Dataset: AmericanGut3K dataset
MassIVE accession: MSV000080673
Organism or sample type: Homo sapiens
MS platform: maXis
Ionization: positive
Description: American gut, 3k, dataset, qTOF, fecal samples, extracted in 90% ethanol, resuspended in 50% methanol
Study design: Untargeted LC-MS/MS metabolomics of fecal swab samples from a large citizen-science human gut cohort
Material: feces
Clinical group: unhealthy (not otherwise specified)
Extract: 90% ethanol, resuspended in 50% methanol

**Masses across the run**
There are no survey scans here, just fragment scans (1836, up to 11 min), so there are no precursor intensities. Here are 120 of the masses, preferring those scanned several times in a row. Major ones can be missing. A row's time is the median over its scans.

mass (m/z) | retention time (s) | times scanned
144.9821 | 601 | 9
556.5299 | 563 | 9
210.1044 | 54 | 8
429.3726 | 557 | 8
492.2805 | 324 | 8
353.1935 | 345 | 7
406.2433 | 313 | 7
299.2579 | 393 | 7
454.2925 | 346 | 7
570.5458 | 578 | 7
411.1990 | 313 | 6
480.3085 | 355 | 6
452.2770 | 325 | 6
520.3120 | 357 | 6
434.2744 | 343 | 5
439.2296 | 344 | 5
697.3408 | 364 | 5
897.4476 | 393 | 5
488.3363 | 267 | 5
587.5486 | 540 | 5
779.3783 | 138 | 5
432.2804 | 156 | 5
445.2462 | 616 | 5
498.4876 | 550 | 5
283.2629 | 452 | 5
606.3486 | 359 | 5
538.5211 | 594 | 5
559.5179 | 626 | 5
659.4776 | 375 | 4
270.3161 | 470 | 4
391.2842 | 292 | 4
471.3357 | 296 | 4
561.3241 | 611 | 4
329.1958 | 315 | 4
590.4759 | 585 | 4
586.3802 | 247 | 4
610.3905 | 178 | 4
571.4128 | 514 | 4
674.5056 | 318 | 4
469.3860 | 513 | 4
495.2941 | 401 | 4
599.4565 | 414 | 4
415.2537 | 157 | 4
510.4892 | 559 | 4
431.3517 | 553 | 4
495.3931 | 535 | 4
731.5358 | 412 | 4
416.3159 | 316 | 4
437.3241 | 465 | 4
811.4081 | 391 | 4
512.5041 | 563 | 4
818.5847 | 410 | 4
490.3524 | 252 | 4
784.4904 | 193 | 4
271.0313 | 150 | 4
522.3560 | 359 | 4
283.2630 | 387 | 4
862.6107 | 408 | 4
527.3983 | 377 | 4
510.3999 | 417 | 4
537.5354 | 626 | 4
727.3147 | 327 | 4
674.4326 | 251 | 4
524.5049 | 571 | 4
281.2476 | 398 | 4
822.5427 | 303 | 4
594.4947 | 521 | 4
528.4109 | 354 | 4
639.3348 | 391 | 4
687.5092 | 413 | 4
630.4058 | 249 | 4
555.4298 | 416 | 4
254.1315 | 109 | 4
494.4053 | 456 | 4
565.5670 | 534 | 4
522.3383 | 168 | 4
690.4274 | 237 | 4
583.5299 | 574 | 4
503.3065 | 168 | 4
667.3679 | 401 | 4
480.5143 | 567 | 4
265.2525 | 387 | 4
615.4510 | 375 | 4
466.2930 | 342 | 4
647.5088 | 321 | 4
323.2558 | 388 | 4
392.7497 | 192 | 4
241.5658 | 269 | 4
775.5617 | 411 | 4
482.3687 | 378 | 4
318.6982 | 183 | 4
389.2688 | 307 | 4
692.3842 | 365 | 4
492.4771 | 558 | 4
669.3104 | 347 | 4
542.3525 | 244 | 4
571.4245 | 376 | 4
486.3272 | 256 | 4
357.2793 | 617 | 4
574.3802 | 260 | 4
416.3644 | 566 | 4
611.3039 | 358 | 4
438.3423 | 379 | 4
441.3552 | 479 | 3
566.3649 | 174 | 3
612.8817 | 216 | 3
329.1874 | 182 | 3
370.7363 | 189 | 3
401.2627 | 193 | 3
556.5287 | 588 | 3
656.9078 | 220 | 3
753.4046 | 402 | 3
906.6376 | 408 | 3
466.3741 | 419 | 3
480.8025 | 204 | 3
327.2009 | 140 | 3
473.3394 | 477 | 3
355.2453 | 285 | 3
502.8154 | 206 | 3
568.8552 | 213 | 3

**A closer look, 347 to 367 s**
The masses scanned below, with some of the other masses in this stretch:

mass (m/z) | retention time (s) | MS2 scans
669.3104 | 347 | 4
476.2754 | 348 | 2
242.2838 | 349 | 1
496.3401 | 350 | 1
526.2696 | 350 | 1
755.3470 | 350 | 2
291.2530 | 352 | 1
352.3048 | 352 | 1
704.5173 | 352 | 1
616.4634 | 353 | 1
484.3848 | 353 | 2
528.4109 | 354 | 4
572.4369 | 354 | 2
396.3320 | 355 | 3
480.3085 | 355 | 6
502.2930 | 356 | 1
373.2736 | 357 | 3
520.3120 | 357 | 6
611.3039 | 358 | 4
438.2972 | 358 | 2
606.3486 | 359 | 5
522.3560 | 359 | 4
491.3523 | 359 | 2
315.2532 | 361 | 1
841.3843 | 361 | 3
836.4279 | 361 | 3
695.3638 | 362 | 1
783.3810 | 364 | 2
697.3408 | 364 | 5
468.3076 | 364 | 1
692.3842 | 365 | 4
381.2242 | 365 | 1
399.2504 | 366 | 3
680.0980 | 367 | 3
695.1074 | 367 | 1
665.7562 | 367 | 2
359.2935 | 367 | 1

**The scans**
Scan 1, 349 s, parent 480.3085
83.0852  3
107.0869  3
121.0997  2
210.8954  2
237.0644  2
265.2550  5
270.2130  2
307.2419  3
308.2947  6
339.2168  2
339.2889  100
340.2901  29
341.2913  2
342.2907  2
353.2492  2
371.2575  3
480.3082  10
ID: Fragments are those of a lysophosphatidylethanolamine. Mass fits LPE 18:1, C23H46NO7P, as [M+H]+.
Peak assignments: 480.3082 C23H47NO7P+ (precursor) | 339.2889 C21H39O3+ | 308.2947 C20H38NO+

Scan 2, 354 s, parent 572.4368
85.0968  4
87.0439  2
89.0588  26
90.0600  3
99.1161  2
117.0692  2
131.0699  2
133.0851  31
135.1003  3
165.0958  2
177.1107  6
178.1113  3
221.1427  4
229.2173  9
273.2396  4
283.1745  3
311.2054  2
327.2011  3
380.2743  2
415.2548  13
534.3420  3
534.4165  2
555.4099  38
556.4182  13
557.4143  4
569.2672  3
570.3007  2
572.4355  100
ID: [M+NH4]+ of C28H58O10; a weak lead is CCCCCCCCCCOCCOCCOCCOCCOCCOCCOCCOCCOCCO or something close to it. (p = 0.50). Likely class: Organooxygen compounds.
Peak assignments: 572.4355 C28H62NO10+ (precursor) | 555.4099 C28H59O10+ (NH3 lost) | 415.2548 C18H39O10+ | 327.2011 C14H31O8+ | 311.2054 C14H31O7+ | 283.1745 C12H27O7+ | 135.1003 C6H15O3+ | 133.0851 C6H13O3+ | 131.0699 C6H11O3+ | 117.0692 C9H9+ | 99.1161 C7H15+ | 89.0588 C4H9O2+ | 87.0439 C4H7O2+

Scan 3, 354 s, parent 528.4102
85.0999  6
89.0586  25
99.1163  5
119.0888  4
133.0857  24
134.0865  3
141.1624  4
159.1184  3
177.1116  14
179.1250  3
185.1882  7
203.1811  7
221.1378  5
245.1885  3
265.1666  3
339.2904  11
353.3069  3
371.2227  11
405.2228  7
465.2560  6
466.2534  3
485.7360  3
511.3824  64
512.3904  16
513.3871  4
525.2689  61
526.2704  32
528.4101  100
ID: C26H58NO9+; most likely C26H54O9 as [M+NH4]+. No structure assigned.

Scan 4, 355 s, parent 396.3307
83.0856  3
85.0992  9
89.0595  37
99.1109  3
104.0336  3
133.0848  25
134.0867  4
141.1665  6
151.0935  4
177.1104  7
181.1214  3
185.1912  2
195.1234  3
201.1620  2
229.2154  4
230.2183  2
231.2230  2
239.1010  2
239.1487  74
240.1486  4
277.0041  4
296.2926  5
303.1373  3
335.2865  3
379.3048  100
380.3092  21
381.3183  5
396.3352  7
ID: [M+NH4]+ of C20H42O6; a weak lead is 2-[2-[2-[2-(2-decoxyethoxy)ethoxy]ethoxy]ethoxy]ethanol, CCCCCCCCCCOCCOCCOCCOCCOCCO or something close to it. (p = 0.50). Likely class: Organooxygen compounds.
Candidates for C20H42O6 [M+NH4]+, with the chance of each: 2-[2-[2-[2-(2-decoxyethoxy)ethoxy]ethoxy]ethoxy]ethanol, CCCCCCCCCCOCCOCCOCCOCCOCCO (35%) | CC(C)CCCCCCCOCCOCCOCCOCCOCCO (11%) | CCCCCCC(C)CCOCCOCCOCCOCCOCCO (5%) | CCCCC(C)CCCCOCCOCCOCCOCCOCCO (5%) | CCCCCCCC(C)COCCOCCOCCOCCOCCO (5%) | none of these (39%)
Peak assignments: 396.3352 C20H46NO6+ (precursor) | 379.3048 C20H43O6+ (NH3 lost) | 296.2926 C19H38NO+ | 239.1487 C10H23O6+ | 133.0848 C6H13O3+ | 89.0595 C4H9O2+

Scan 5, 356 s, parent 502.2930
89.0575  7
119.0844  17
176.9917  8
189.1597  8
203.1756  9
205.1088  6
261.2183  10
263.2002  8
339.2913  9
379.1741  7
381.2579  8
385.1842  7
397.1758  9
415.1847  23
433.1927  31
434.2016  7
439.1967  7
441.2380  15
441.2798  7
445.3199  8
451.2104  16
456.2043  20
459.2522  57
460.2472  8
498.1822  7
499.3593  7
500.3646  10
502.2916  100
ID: Appears at about the same time as scan 1, and the two masses fit one molecule, C23H46NO7P, as [M+H]+ there and [M+Na]+ here. That would make the ion C23H46NNaO7P+.

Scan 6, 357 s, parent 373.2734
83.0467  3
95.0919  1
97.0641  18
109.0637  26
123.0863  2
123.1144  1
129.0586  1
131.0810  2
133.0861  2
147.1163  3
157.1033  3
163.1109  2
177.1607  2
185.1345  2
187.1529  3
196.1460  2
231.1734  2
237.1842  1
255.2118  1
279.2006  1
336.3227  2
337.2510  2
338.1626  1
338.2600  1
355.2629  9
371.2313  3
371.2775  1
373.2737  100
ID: C24H37O3+; most likely C24H36O3 as [M+H]+. No structure assigned. (p = 0.81). Likely class: Steroids and steroid derivatives.
Candidates for C24H36O3 [M+H]+, with the chance of each: CC(=O)OCC(C)C1CCC2C3CCC4=CC(=O)CCC4(C)C3CCC12C (9%) | CC(C)OCC(=O)C1CCC2C3CCC4=CC(=O)CCC4(C)C3CCC12C (5%) | CC12CCC(=O)C=C1CCC1(C)C2(C)CCC2(C)C(C(=O)CO)CCC21C (5%) | CC(C)(C)C(=O)OC1CCC2C3CCC4=CC(=O)CCC4(C)C3CCC12C (4%) | CCC(C)C(=O)OC1CCC2C3CCC4=CC(=O)CCC4(C)C3CCC12C (4%) | none of these (73%)
Peak assignments: 373.2737 C24H37O3+ (precursor) | 355.2629 C24H35O2+ (H2O lost) | 337.2510 C24H33O+ (2 H2O lost) | 255.2118 C19H27+ | 237.1842 C15H25O2+ | 231.1734 C16H23O+ | 163.1109 C11H15O+ | 147.1163 C11H15+ | 109.0637 C7H9O+ | 97.0641 C6H9O+

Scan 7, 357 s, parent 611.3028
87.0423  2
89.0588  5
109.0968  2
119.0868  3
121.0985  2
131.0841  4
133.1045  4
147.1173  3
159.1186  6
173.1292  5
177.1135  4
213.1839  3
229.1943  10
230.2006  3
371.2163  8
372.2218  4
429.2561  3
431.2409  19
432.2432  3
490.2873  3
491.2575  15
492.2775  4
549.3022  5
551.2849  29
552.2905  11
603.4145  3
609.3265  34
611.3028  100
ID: Ion formula probably C29H48NaO12+. This scan alone may not settle the call. (p = 0.88).
Peak assignments: 611.3028 C29H48NaO12+ (precursor) | 549.3022 C28H46NaO9+ (CH2O3 lost) | 491.2575 C25H40NaO8+ | 431.2409 C23H36NaO6+ | 371.2163 C21H32NaO4+ | 229.1943 C17H25+ | 213.1839 C13H25O2+ | 147.1173 C11H15+ | 89.0588 C4H9O2+

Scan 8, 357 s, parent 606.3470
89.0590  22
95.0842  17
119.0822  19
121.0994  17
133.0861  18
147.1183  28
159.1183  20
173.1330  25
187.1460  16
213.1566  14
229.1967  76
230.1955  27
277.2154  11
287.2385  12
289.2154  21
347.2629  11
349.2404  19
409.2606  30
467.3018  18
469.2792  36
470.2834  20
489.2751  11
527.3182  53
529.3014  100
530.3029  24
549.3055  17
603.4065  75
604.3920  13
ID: Ion formula probably C29H52NO12+. This scan alone may not settle the call.

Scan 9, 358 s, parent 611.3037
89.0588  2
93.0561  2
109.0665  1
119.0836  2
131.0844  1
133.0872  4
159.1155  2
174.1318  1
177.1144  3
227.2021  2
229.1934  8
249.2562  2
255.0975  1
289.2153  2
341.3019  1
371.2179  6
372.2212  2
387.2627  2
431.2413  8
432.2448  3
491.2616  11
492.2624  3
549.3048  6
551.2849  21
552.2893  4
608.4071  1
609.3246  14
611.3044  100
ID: Ion formula probably C29H48NaO12+. This scan alone may not settle the call. (p = 0.88).
Peak assignments: 611.3044 C29H48NaO12+ (precursor) | 549.3048 C28H46NaO9+ (CH2O3 lost) | 431.2413 C23H36NaO6+ | 371.2179 C21H32NaO4+ | 289.2153 C19H29O2+ | 255.0975 C14H16NaO3+ | 159.1155 C12H15+ | 131.0844 C10H11+ | 89.0588 C4H9O2+

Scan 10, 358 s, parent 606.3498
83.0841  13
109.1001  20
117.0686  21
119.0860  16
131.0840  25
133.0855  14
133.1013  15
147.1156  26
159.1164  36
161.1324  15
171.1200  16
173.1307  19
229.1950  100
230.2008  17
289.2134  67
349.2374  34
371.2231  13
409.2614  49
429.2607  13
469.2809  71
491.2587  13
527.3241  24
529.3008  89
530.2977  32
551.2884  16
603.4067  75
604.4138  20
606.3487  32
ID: The ion is C29H52NO12+. This scan alone may not settle the call. (p = 0.91).
Peak assignments: 606.3487 C29H52NO12+ (precursor) | 530.2977 C26H44NO10+ (C3H8O2 lost) | 529.3008 C27H45O10+ (C2H7NO2 lost) | 429.2607 C26H37O5+ | 409.2614 C26H35NO3+• | 349.2374 C21H33O4+ | 229.1950 C17H25+ | 161.1324 C12H17+ | 159.1164 C12H15+ | 147.1156 C11H15+ | 133.1013 C10H13+ | 133.0855 C6H13O3+ | 119.0860 C9H11+ | 117.0686 C9H9+ | 109.1001 C8H13+

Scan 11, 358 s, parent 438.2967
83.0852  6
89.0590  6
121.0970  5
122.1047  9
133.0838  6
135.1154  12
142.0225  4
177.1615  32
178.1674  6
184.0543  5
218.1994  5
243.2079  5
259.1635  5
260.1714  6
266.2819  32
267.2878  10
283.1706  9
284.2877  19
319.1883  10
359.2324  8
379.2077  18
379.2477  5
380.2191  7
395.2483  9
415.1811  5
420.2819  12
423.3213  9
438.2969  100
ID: The ion is C21H45NO6P+. This scan alone may not settle the call.

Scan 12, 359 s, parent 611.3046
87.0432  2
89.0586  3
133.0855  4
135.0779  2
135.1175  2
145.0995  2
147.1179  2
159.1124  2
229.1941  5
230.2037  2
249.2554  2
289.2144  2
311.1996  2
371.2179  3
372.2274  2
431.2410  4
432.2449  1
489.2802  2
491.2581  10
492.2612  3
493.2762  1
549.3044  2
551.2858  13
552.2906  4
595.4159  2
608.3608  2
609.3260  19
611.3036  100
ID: Ion formula probably C29H48NaO12+. This scan alone may not settle the call. (p = 0.88).
Peak assignments: 611.3036 C29H48NaO12+ (precursor) | 551.2858 C29H43O10+ | 549.3044 C28H46NaO9+ (CH2O3 lost) | 491.2581 C25H40NaO8+ | 489.2802 C26H42NaO7+ | 431.2410 C23H36NaO6+ | 372.2274 C21H33NaO4+• | 371.2179 C21H32NaO4+ | 311.1996 C21H27O2+ | 230.2037 C17H26+• | 229.1941 C17H25+ | 135.1175 C10H15+ | 135.0779 C7H12NaO+ | 133.0855 C6H13O3+ | 89.0586 C4H9O2+ | 87.0432 C4H7O2+

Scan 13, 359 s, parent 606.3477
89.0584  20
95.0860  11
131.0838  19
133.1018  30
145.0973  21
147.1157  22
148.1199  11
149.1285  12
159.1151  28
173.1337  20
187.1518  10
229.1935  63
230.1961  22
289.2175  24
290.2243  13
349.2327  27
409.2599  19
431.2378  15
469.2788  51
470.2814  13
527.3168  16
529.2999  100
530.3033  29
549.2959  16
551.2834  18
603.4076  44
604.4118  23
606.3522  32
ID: Ion formula probably C29H52NO12+. This scan alone may not settle the call. (p = 0.79).
Peak assignments: 606.3522 C29H52NO12+ (precursor) | 529.2999 C27H45O10+ (C2H7NO2 lost) | 469.2788 C25H41O8+ | 290.2243 C19H30O2+• | 289.2175 C19H29O2+ | 229.1935 C17H25+ | 147.1157 C11H15+ | 133.1018 C10H13+ | 95.0860 C7H11+

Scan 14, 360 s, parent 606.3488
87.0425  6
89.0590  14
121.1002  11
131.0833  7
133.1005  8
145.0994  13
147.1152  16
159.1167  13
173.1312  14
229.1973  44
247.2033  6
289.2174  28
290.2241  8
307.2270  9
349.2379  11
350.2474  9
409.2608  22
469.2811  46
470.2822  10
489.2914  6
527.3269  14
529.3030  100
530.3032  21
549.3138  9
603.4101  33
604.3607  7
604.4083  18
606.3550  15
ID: Ion formula probably C29H52NO12+. This scan alone may not settle the call. (p = 0.77).
Peak assignments: 529.3030 C27H45O10+ (C2H7NO2 lost) | 489.2914 C21H45O12+ | 409.2608 C26H35NO3+• | 349.2379 C21H33O4+ | 307.2270 C19H31O3+ | 289.2174 C19H29O2+ | 173.1312 C13H17+ | 159.1167 C12H15+ | 133.1005 C10H13+ | 121.1002 C9H13+ | 89.0590 C4H9O2+

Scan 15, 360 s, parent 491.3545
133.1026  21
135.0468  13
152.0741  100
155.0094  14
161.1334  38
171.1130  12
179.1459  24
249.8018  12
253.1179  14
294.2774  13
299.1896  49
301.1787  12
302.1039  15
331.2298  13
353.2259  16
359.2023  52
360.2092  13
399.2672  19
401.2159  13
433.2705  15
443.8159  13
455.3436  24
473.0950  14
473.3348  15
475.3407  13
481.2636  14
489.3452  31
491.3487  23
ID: Formula: undetermined. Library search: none.

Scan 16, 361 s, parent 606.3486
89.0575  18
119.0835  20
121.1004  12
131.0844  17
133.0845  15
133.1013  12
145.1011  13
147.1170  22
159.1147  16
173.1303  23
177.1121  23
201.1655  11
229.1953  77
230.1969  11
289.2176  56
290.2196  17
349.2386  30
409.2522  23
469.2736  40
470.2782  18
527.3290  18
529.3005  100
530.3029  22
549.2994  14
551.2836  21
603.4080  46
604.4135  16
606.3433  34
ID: Ion formula probably C29H52NO12+. This scan alone may not settle the call.

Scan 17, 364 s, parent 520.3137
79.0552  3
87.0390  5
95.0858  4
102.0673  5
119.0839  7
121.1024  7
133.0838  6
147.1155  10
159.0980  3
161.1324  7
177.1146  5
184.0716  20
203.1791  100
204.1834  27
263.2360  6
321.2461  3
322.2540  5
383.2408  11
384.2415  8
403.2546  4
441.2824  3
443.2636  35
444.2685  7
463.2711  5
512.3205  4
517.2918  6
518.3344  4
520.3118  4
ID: The ion is C25H46NO10+. This scan alone may not settle the call. (p = 0.93).
Peak assignments: 520.3118 C25H46NO10+ (precursor) | 443.2636 C23H39O8+ (C2H7NO2 lost) | 383.2408 C21H35O6+ | 322.2540 C23H32N+ | 263.2360 C18H31O+ | 203.1791 C15H23+ | 161.1324 C12H17+ | 147.1155 C11H15+

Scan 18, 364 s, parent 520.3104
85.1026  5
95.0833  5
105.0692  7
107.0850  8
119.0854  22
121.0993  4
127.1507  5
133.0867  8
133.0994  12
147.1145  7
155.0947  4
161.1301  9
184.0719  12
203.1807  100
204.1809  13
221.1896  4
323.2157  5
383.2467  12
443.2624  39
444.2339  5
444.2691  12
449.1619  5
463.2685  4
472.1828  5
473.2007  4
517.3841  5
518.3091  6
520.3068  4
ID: The ion is C25H46NO10+. This scan alone may not settle the call.

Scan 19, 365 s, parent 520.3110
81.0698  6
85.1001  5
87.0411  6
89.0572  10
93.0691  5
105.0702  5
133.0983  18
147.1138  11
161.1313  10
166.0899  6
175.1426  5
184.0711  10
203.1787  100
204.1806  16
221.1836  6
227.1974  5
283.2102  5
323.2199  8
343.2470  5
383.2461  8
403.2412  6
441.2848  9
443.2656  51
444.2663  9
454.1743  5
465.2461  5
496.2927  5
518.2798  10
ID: The ion is C25H46NO10+. This scan alone may not settle the call. (p = 0.93).
Peak assignments: 443.2656 C23H39O8+ (C2H7NO2 lost) | 441.2848 C24H41O7+ (CH5NO3 lost) | 343.2470 C19H35O5+ | 323.2199 C19H31O4+ | 203.1787 C15H23+ | 161.1313 C12H17+ | 105.0702 C8H9+ | 93.0691 C7H9+ | 85.1001 C6H13+ | 81.0698 C6H9+

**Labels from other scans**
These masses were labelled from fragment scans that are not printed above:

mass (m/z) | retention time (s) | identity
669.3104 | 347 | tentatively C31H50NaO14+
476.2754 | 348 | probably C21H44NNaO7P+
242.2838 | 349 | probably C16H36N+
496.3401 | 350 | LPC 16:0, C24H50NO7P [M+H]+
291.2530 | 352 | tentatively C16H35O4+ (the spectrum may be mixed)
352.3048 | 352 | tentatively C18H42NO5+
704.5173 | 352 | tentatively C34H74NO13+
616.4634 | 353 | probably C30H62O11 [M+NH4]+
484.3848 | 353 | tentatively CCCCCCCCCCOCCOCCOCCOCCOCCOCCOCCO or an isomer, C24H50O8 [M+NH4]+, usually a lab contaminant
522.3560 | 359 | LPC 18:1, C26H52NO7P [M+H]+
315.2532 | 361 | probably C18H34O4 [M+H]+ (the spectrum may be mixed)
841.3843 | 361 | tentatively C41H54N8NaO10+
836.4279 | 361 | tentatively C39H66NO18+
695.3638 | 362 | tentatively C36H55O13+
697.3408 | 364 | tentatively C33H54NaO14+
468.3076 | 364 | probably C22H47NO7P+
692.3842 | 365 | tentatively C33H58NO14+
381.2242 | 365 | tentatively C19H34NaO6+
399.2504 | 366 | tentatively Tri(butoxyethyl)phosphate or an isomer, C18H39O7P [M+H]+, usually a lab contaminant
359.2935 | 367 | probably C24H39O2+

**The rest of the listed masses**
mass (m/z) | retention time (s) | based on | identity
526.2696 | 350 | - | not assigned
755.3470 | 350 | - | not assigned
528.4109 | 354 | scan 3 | probably C26H54O9 [M+NH4]+
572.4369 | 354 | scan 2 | tentatively CCCCCCCCCCOCCOCCOCCOCCOCCOCCOCCOCCOCCO or an isomer, C28H58O10 [M+NH4]+, usually a lab contaminant
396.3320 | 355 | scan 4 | tentatively 2-[2-[2-[2-(2-decoxyethoxy)ethoxy]ethoxy]ethoxy]ethanol or an isomer, C20H42O6 [M+NH4]+, usually a lab contaminant
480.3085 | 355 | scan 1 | LPE 18:1, C23H46NO7P [M+H]+
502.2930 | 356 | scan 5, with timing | probably [M+Na]+ of the molecule that gives 480.3085 (LPE 18:1)
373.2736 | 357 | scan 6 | probably C24H36O3 [M+H]+
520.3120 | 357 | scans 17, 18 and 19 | probably C25H46NO10+
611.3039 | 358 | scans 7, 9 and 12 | tentatively C29H48NaO12+
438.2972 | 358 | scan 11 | probably C21H45NO6P+
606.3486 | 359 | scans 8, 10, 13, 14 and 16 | tentatively C29H52NO12+
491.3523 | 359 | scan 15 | not assigned
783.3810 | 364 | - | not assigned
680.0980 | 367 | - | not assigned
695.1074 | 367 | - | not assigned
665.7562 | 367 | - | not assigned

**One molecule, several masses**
- At 355 s, 2 masses probably come from one molecule, LPE 18:1 (C23H46NO7P): 480.3085 [M+H]+ and 502.2930 [M+Na]+.